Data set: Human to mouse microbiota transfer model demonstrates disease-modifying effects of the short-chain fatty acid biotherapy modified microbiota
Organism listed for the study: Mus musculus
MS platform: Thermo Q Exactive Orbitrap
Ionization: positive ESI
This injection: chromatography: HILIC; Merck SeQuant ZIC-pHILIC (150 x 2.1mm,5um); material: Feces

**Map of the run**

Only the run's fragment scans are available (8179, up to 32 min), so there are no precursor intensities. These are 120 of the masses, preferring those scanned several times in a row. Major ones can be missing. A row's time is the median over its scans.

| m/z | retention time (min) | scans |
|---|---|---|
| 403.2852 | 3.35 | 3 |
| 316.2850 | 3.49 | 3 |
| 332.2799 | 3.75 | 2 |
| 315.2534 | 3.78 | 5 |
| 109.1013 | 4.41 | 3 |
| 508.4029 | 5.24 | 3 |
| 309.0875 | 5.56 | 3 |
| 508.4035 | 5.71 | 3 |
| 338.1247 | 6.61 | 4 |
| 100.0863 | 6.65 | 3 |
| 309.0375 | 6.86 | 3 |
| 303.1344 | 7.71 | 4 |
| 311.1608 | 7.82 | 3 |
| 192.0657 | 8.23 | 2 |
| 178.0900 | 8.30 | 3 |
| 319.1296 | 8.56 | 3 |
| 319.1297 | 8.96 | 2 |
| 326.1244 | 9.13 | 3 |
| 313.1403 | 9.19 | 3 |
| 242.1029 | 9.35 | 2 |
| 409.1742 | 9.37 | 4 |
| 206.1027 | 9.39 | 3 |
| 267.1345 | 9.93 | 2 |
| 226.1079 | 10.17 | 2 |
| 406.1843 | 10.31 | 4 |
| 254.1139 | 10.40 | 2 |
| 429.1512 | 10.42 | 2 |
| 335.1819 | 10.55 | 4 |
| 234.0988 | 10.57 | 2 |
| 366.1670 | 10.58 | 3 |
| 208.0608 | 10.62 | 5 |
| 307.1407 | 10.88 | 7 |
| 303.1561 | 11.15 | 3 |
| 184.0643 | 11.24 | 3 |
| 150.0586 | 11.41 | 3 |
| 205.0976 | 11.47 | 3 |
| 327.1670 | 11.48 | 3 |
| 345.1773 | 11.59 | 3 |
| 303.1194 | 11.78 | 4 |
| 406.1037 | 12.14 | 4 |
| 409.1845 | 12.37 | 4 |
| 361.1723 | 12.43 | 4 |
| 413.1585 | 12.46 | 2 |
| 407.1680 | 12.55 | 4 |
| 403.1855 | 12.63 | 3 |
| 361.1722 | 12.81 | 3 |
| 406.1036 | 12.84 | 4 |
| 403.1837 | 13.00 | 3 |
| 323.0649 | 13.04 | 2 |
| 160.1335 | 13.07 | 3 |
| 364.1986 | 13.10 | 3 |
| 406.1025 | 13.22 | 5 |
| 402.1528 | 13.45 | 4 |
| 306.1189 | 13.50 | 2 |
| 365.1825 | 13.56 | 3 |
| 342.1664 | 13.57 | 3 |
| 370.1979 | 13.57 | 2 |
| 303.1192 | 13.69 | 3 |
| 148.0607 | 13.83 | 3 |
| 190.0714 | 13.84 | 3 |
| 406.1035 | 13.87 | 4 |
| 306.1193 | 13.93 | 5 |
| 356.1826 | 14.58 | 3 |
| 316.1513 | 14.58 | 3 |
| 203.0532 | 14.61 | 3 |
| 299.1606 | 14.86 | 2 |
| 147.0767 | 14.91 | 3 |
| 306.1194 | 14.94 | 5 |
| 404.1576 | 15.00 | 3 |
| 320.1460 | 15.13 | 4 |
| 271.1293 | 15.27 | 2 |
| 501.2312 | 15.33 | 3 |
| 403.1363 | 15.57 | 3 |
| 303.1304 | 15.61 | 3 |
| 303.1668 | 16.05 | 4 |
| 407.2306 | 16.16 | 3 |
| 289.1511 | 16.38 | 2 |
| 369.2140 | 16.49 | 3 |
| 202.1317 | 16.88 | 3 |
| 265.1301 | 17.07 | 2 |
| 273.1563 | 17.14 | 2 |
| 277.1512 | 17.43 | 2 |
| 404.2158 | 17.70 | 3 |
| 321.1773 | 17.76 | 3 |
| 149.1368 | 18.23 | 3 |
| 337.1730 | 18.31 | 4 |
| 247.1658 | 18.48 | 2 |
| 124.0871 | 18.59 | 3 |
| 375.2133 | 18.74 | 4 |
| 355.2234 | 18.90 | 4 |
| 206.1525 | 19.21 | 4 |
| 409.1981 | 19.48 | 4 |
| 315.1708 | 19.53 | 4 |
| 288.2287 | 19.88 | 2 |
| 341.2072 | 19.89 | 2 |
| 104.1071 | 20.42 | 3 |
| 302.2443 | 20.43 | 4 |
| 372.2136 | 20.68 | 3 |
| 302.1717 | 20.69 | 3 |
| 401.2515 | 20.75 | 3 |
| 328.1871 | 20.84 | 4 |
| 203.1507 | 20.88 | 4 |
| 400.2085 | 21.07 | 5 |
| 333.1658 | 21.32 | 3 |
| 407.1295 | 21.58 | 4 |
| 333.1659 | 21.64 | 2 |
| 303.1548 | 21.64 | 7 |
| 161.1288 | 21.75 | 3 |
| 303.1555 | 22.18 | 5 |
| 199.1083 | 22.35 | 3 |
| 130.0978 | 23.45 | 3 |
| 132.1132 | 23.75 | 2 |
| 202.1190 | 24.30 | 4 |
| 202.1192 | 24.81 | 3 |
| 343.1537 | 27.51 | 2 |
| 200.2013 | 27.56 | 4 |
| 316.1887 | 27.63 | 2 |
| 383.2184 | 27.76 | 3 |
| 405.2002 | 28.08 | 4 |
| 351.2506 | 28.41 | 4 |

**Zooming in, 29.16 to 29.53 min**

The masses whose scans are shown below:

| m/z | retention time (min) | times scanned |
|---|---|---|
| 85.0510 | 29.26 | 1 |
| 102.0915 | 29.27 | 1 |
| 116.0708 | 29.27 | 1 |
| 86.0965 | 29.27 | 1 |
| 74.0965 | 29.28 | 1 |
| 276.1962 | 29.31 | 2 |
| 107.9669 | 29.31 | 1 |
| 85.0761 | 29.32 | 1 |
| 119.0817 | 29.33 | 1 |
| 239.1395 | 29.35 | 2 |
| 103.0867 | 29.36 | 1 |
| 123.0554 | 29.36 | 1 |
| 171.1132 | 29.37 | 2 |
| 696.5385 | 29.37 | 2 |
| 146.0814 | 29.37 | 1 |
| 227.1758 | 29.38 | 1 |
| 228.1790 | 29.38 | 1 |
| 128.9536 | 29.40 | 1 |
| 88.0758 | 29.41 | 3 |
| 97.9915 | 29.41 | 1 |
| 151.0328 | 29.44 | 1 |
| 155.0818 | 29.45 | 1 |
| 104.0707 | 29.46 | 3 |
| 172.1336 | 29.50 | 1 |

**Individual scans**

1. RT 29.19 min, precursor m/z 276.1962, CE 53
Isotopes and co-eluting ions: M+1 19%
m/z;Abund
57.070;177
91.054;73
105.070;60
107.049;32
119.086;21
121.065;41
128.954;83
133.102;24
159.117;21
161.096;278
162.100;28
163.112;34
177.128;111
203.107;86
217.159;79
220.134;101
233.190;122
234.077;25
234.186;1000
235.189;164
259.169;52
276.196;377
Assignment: C17H26NO2+; most likely C17H25NO2 as [M+H]+. No structure assigned. Estimated probability 0.80.
Peak assignments:
  276.196 C17H26NO2+ (precursor)
  259.169 C17H23O2+ (loss of NH3)
  234.186 C15H24NO+ (loss of C2H2O)
  233.190 C16H25O+ (loss of HNCO)
  220.134 C13H18NO2+ (loss of C4H8)
  217.159 C15H21O+ (loss of C2H5NO)
  203.107 C13H15O2+ (loss of C4H11N)
  177.128 C12H17O+ (loss of C5H9NO)
  161.096 C11H13O+
  121.065 C8H9O+
  105.070 C8H9+
  91.054 C7H7+
  57.070 C4H9+

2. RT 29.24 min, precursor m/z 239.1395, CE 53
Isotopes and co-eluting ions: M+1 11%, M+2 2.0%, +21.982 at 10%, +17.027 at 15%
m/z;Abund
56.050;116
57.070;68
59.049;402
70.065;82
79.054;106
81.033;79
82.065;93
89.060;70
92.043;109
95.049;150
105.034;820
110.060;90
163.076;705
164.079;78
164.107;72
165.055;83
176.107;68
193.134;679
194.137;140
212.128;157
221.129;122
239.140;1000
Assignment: The ion is C12H19N2O3+. Estimated probability 0.99.
Peak assignments:
  239.140 C12H19N2O3+ (precursor)
  221.129 C12H17N2O2+ (loss of H2O)
  212.128 C11H18NO3+ (loss of HCN)
  193.134 C11H17N2O+ (loss of CH2O2)
  176.107 C11H14NO+ (loss of CH5NO2)
  165.055 C9H9O3+ (loss of C3H10N2)
  164.107 C10H14NO+ (loss of C2H5NO2)
  163.076 C10H11O2+ (loss of C2H8N2O)
  110.060 C6H8NO+
  105.034 C7H5O+
  95.049 C6H7O+
  82.065 C5H8N+
  81.033 C5H5O+
  79.054 C6H7+
  70.065 C4H8N+
  59.049 C3H7O+
  57.070 C4H9+
  56.050 C3H6N+

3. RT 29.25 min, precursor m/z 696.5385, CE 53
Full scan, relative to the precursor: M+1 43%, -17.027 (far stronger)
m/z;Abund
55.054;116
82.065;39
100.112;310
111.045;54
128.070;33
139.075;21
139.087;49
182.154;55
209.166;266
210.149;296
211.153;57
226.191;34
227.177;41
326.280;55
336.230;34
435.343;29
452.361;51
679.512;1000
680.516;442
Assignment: [M+NH4]+ of C36H66N6O6; a weak lead is O=C1CCCCC(=O)NCCCCCCNC(=O)CCCCC(=O)NCCCCCCNC(=O)CCCCC(=O)NCCCCCCN1 or something close to it. Estimated probability 0.51.
Peak assignments:
  679.512 C36H67N6O6+ (loss of NH3)
  452.361 C24H46N5O3+
  326.280 C18H36N3O2+
  210.149 C12H20NO2+
  209.166 C12H21N2O+
  182.154 C11H20NO+
  139.087 C7H11N2O+
  111.045 C6H7O2+
  100.112 C6H14N+
  55.054 C4H7+
Structure candidates for C36H66N6O6 [M+NH4]+, most likely first:
  O=C1CCCCC(=O)NCCCCCCNC(=O)CCCCC(=O)NCCCCCCNC(=O)CCCCC(=O)NCCCCCCN1 (0.41)
  not listed (0.59)

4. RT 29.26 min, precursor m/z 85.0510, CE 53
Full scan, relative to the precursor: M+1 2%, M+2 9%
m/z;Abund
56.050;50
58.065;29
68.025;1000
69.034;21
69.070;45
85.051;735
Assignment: C2H5N4+; most likely C2H4N4 as [M+H]+. No structure assigned. Estimated probability 1.00.
Structure candidates for C2H4N4 [M+H]+, most likely first:
  Cyanoguanidine, N#CNC(=N)N (0.22)
  4-imino-1H-diazet-3-amine, N=C1NN=C1N (0.05)
  1,3-diazete-2,4-diamine, NC1=NC(N)=N1 (0.03)
  not listed (0.70)

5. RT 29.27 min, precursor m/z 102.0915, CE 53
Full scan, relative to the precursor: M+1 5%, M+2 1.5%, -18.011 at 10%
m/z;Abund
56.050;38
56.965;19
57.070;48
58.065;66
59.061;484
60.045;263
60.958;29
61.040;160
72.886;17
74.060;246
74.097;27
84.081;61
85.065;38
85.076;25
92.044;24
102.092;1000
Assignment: The ion is C5H12NO+.

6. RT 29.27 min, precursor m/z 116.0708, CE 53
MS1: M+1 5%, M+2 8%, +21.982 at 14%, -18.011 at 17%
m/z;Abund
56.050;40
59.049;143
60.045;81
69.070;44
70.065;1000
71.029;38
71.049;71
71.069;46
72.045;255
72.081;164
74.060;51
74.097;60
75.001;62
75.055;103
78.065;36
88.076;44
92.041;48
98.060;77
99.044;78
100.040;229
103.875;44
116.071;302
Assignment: C5H10NO2+; most likely C5H9NO2 as [M+H]+. No structure assigned. Estimated probability 0.98. Likely class: Carboxylic acids and derivatives.
Peak assignments:
  116.071 C5H10NO2+ (precursor)
  100.040 C4H6NO2+ (loss of CH4)
  99.044 C5H7O2+ (loss of NH3)
  98.060 C5H8NO+ (loss of H2O)
  88.076 C4H10NO+ (loss of CO)
  74.060 C3H8NO+ (loss of C2H2O)
  72.081 C4H10N+ (loss of CO2)
  72.045 C3H6NO+ (loss of C2H4O)
  71.049 C4H7O+ (loss of CH3NO)
  70.065 C4H8N+ (loss of CH2O2)
  60.045 C2H6NO+ (loss of C3H4O)
  59.049 C3H7O+ (loss of C2H3NO)
  56.050 C3H6N+ (loss of C2H4O2)
Structure candidates for C5H9NO2 [M+H]+, most likely first:
  Proline, O=C(O)C1CCCN1 (0.48)
  2-(prop-1-enylamino)acetic acid, CC=CNCC(=O)O (0.08)
  2-iminopentanoic acid, CCCC(=N)C(=O)O (0.05)
  2-imino-3-methylbutanoic acid, CC(C)C(=N)C(=O)O (0.04)
  not listed (0.35)

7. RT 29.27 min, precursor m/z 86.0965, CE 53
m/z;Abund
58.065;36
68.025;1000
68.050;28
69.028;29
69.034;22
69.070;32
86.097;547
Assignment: The ion is C5H12N+. The spectrum may be mixed.

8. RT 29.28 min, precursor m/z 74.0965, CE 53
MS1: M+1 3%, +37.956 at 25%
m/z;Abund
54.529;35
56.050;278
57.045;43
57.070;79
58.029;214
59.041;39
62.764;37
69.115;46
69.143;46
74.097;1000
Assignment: Tentative composition C4H12N+.

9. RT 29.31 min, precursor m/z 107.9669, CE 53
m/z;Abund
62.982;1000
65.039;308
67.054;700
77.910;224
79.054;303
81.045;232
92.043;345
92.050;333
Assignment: No confident match or formula.

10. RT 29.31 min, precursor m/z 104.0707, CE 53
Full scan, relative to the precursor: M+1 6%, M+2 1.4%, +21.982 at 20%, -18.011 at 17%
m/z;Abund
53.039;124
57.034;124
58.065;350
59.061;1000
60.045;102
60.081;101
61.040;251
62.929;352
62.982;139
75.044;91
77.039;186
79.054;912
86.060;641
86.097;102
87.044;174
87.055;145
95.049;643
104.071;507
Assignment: C4H10NO2+; most likely C4H9NO2 as [M+H]+. No structure assigned. Some main peaks are unassigned, so the spectrum may be mixed.

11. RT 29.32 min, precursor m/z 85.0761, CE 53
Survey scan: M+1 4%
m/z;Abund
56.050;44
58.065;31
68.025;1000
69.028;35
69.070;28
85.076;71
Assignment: C4H9N2+; most likely C4H8N2 as [M+H]+. No structure assigned.

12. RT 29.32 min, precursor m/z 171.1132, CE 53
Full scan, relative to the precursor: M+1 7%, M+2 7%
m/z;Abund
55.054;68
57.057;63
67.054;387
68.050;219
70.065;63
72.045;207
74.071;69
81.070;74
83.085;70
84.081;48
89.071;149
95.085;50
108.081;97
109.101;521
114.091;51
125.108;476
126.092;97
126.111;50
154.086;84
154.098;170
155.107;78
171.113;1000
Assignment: The ion is C8H15N2O2+. Estimated probability 0.96.
Peak assignments:
  171.113 C8H15N2O2+ (precursor)
  154.086 C8H12NO2+ (loss of NH3)
  126.092 C7H12NO+ (loss of CH3NO)
  125.108 C7H13N2+ (loss of CH2O2)
  114.091 C6H12NO+ (loss of C2H3NO)
  108.081 C7H10N+ (loss of CH5NO2)
  95.085 C7H11+ (loss of CH4N2O2)
  89.071 C3H9N2O+ (loss of C5H6O)
  84.081 C5H10N+ (loss of C3H5NO2)
  83.085 C6H11+ (loss of C2H4N2O2)
  81.070 C6H9+ (loss of C2H6N2O2)
  72.045 C3H6NO+ (loss of C5H9NO)
  70.065 C4H8N+
  68.050 C4H6N+
  67.054 C5H7+
  55.054 C4H7+

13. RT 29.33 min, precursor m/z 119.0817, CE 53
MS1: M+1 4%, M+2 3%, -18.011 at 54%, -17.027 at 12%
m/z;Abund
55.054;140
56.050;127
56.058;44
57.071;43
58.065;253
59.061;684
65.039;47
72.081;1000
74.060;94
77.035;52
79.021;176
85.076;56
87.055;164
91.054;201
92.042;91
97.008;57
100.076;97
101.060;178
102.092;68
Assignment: The ion is C4H11N2O2+.

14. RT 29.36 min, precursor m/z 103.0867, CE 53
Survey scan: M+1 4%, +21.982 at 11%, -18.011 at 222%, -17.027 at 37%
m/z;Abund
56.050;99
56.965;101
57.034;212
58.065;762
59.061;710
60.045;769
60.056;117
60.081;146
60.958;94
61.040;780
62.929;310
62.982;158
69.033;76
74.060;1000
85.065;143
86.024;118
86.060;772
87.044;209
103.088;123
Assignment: C4H11N2O+; most likely C4H10N2O as [M+H]+. No structure assigned. Estimated probability 0.82.
Peak assignments:
  103.088 C4H11N2O+ (precursor)
  86.060 C4H8NO+ (loss of NH3)
  74.060 C3H8NO+ (loss of CH3N)
  60.081 C3H10N+ (loss of HNCO)
  60.045 C2H6NO+ (loss of C2H5N)
  59.061 C2H7N2+ (loss of C2H4O)
  58.065 C3H8N+ (loss of CH3NO)
  57.034 C3H5O+ (loss of CH6N2)
  56.050 C3H6N+ (loss of CH5NO)

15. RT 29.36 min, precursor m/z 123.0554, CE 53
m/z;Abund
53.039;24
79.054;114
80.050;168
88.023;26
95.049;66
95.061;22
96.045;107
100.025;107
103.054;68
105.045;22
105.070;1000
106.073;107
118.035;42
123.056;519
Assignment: C6H7N2O+; most likely C6H6N2O as [M+H]+. No structure assigned. Some main peaks are unassigned, so the spectrum may be mixed. The spectrum may be mixed.

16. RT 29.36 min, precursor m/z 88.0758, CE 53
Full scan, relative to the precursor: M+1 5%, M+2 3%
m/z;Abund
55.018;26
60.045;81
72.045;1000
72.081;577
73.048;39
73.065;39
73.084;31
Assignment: Candidate ion formulas, none certain: C4H10NO+, score 0.85. Under C4H10NO+: fragments: 72.045 C3H6NO+, 60.045 C2H6NO+.

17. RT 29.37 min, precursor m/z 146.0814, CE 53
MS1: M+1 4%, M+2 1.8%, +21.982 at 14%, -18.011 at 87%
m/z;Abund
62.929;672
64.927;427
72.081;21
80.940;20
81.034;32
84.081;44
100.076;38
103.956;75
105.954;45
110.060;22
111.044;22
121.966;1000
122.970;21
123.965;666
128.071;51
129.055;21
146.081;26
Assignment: Tentative composition C6H12NO3+. The call may need more than this one scan. Some main peaks are unassigned, so the spectrum may be mixed.

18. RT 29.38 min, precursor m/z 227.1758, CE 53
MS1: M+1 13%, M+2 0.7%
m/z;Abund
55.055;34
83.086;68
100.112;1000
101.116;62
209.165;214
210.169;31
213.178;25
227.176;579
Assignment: The ion is C12H23N2O2+. Estimated probability 1.00.
Peak assignments:
  227.176 C12H23N2O2+ (precursor)
  209.165 C12H21N2O+ (loss of H2O)
  100.112 C6H14N+
  83.086 C6H11+

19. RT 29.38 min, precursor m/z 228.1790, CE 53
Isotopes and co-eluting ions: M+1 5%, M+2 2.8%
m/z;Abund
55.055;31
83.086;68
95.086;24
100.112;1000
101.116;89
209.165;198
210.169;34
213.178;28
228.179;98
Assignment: [M+H]+ of C12H22N2O2; best candidate, uncertain: 1,8-diazacyclotetradecane-2,7-dione, O=C1CCCCC(=O)NCCCCCCN1. What was isolated is the M+1 isotope of that ion. Estimated probability 0.59.

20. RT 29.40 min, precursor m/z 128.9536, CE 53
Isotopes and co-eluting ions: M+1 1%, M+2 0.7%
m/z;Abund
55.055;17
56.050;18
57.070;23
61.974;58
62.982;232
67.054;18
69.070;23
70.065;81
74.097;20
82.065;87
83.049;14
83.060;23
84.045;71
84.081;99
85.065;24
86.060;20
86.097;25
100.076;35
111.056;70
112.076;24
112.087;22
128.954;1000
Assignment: No annotation.

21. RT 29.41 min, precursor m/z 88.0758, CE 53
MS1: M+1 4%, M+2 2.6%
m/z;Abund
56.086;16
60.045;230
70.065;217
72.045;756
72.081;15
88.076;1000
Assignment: Tentative composition C4H10NO+. The call may need more than this one scan. Estimated probability 0.54.
Peak assignments:
  88.076 C4H10NO+ (precursor)
  72.045 C3H6NO+ (loss of CH4)
  70.065 C4H8N+ (loss of H2O)
  60.045 C2H6NO+ (loss of C2H4)

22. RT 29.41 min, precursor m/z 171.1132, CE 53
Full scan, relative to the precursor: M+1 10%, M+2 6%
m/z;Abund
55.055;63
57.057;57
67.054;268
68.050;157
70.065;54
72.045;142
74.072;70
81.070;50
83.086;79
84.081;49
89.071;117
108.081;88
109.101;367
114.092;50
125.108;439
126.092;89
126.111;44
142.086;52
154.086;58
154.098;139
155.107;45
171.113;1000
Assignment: The ion is C8H15N2O2+. Estimated probability 0.96.
Peak assignments:
  171.113 C8H15N2O2+ (precursor)
  154.086 C8H12NO2+ (loss of NH3)
  142.086 C7H12NO2+ (loss of CH3N)
  126.092 C7H12NO+ (loss of CH3NO)
  125.108 C7H13N2+ (loss of CH2O2)
  114.092 C6H12NO+ (loss of C2H3NO)
  108.081 C7H10N+ (loss of CH5NO2)
  89.071 C3H9N2O+ (loss of C5H6O)
  84.081 C5H10N+ (loss of C3H5NO2)
  83.086 C6H11+ (loss of C2H4N2O2)
  81.070 C6H9+ (loss of C2H6N2O2)
  72.045 C3H6NO+ (loss of C5H9NO)
  70.065 C4H8N+
  68.050 C4H6N+
  67.054 C5H7+
  55.055 C4H7+

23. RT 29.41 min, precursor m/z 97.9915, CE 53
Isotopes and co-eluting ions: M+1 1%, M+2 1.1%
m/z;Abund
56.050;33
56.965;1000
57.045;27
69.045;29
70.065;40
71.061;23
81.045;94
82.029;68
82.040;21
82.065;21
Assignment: Unassigned.

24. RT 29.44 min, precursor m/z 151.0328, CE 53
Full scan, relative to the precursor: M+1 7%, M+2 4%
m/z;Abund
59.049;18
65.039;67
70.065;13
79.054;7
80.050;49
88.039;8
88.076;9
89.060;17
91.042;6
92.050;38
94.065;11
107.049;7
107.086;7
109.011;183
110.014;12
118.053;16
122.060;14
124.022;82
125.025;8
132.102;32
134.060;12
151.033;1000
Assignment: [M+H]+ of C7H6N2S; best candidate, uncertain: 2-Aminobenzothiazole, Nc1nc2ccccc2s1. Estimated probability 0.69.
Peak assignments:
  151.033 C7H7N2S+ (precursor)
  124.022 C6H6NS+ (loss of HCN)
  109.011 C6H5S+ (loss of CH2N2)
  92.050 C6H6N+ (loss of CHNS)
  80.050 C5H6N+ (loss of C2HNS)
  79.054 C6H7+ (loss of CN2S)
  65.039 C5H5+ (loss of C2H2N2S)
Structure candidates for C7H6N2S [M+H]+, most likely first:
  2-Aminobenzothiazole, Nc1nc2ccccc2s1 (0.69)
  not listed (0.31)

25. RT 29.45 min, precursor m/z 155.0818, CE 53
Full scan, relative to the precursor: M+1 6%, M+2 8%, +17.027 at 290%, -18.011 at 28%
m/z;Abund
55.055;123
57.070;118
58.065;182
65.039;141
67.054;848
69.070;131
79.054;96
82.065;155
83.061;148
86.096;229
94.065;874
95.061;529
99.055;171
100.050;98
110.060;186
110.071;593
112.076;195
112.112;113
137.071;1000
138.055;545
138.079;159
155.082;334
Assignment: The ion is C7H11N2O2+. Estimated probability 1.00.
Peak assignments:
  155.082 C7H11N2O2+ (precursor)
  138.079 C7H10N2O+•
  138.055 C7H8NO2+ (loss of NH3)
  137.071 C7H9N2O+ (loss of H2O)
  110.060 C6H8NO+ (loss of CH3NO)
  99.055 C4H7N2O+ (loss of C3H4O)
  95.061 C5H7N2+ (loss of C2H4O2)
  94.065 C6H8N+ (loss of CH3NO2)
  83.061 C4H7N2+ (loss of C3H4O2)
  82.065 C5H8N+ (loss of C2H3NO2)
  79.054 C6H7+ (loss of CH4N2O2)
  69.070 C5H9+ (loss of C2H2N2O2)
  67.054 C5H7+ (loss of C2H4N2O2)
  65.039 C5H5+ (loss of C2H6N2O2)
  58.065 C3H8N+ (loss of C4H3NO2)
  57.070 C4H9+ (loss of C3H2N2O2)
  55.055 C4H7+

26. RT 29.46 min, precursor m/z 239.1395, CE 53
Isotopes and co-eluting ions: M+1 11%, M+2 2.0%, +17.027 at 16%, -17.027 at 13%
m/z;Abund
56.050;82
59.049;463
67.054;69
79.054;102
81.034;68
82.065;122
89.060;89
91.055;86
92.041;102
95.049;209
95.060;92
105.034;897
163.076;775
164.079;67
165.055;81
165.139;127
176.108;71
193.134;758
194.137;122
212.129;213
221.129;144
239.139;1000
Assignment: The ion is C12H19N2O3+. Estimated probability 0.99.
Peak assignments:
  239.139 C12H19N2O3+ (precursor)
  221.129 C12H17N2O2+ (loss of H2O)
  212.129 C11H18NO3+ (loss of HCN)
  193.134 C11H17N2O+ (loss of CH2O2)
  176.108 C11H14NO+ (loss of CH5NO2)
  165.139 C10H17N2+ (loss of C2H2O3)
  165.055 C9H9O3+ (loss of C3H10N2)
  163.076 C10H11O2+ (loss of C2H8N2O)
  105.034 C7H5O+
  95.060 C5H7N2+
  95.049 C6H7O+
  91.055 C7H7+
  82.065 C5H8N+
  81.034 C5H5O+
  79.054 C6H7+
  67.054 C5H7+
  59.049 C3H7O+
  56.050 C3H6N+

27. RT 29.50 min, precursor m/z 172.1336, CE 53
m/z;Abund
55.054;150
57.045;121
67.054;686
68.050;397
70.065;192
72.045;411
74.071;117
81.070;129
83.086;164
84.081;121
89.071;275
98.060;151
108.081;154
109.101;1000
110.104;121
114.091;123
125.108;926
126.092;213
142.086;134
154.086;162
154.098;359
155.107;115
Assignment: The ion is C9H18NO2+. Estimated probability 0.99.
Peak assignments:
  155.107 C9H15O2+ (loss of NH3)
  142.086 C7H12NO2+ (loss of C2H6)
  126.092 C7H12NO+ (loss of C2H6O)
  114.091 C6H12NO+ (loss of C3H6O)
  109.101 C8H13+ (loss of CH5NO2)
  108.081 C7H10N+
  98.060 C5H8NO+ (loss of C4H10O)
  84.081 C5H10N+ (loss of C4H8O2)
  83.086 C6H11+ (loss of C3H7NO2)
  81.070 C6H9+ (loss of C3H9NO2)
  72.045 C3H6NO+
  70.065 C4H8N+
  68.050 C4H6N+
  67.054 C5H7+
  55.054 C4H7+

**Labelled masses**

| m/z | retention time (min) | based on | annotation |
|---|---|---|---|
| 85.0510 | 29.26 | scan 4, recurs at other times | probably C2H4N4 [M+H]+ (perhaps background, or a peak's tail) |
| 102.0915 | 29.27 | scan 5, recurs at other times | probably C5H12NO+ (perhaps background, or a peak's tail) |
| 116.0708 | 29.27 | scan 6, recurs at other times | probably C5H9NO2 [M+H]+ (perhaps background, or a peak's tail) |
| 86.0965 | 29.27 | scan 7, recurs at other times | probably C5H12N+ (the spectrum may be mixed) (perhaps background, or a peak's tail) |
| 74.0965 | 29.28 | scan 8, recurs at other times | tentatively C4H12N+ (perhaps background, or a peak's tail) |
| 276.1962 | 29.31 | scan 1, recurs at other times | probably C17H25NO2 [M+H]+ (perhaps background, or a peak's tail) |
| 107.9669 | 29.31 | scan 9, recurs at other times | not assigned (perhaps background, or a peak's tail) |
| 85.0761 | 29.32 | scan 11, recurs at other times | probably C4H8N2 [M+H]+ (perhaps background, or a peak's tail) |
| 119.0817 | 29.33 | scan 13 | probably C4H11N2O2+ |
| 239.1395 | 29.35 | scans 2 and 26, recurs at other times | C12H19N2O3+ (perhaps background, or a peak's tail) |
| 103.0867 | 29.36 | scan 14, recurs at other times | probably C4H10N2O [M+H]+ (perhaps background, or a peak's tail) |
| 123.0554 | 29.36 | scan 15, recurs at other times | probably C6H6N2O [M+H]+ (the spectrum may be mixed) (perhaps background, or a peak's tail) |
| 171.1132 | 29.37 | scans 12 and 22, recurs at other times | C8H15N2O2+ (perhaps background, or a peak's tail) |
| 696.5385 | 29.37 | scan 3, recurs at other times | tentatively O=C1CCCCC(=O)NCCCCCCNC(=O)CCCCC(=O)NCCCCCCNC(=O)CCCCC(=O)NCCCCCCN1 or an isomer, C36H66N6O6 [M+NH4]+, usually a lab contaminant (perhaps background, or a peak's tail) |
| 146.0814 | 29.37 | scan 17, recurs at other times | tentatively C6H12NO3+ (the spectrum may be mixed) (perhaps background, or a peak's tail) |
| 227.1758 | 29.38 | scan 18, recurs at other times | C12H23N2O2+ (perhaps background, or a peak's tail) |
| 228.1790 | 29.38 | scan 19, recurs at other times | perhaps an isotope peak of C12H23N2O2+ (perhaps background, or a peak's tail) |
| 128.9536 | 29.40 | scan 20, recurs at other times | not assigned (perhaps background, or a peak's tail) |
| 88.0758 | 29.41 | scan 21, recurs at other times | tentatively C4H10NO+ (perhaps background, or a peak's tail) |
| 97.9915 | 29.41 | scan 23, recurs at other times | not assigned (perhaps background, or a peak's tail) |
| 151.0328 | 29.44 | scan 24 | tentatively 2-Aminobenzothiazole, C7H6N2S [M+H]+ |
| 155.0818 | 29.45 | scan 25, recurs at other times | C7H11N2O2+ (perhaps background, or a peak's tail) |
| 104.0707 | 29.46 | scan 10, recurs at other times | probably C4H9NO2 [M+H]+ (the spectrum may be mixed) (perhaps background, or a peak's tail) |
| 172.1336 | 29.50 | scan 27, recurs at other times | C9H18NO2+ (perhaps background, or a peak's tail) |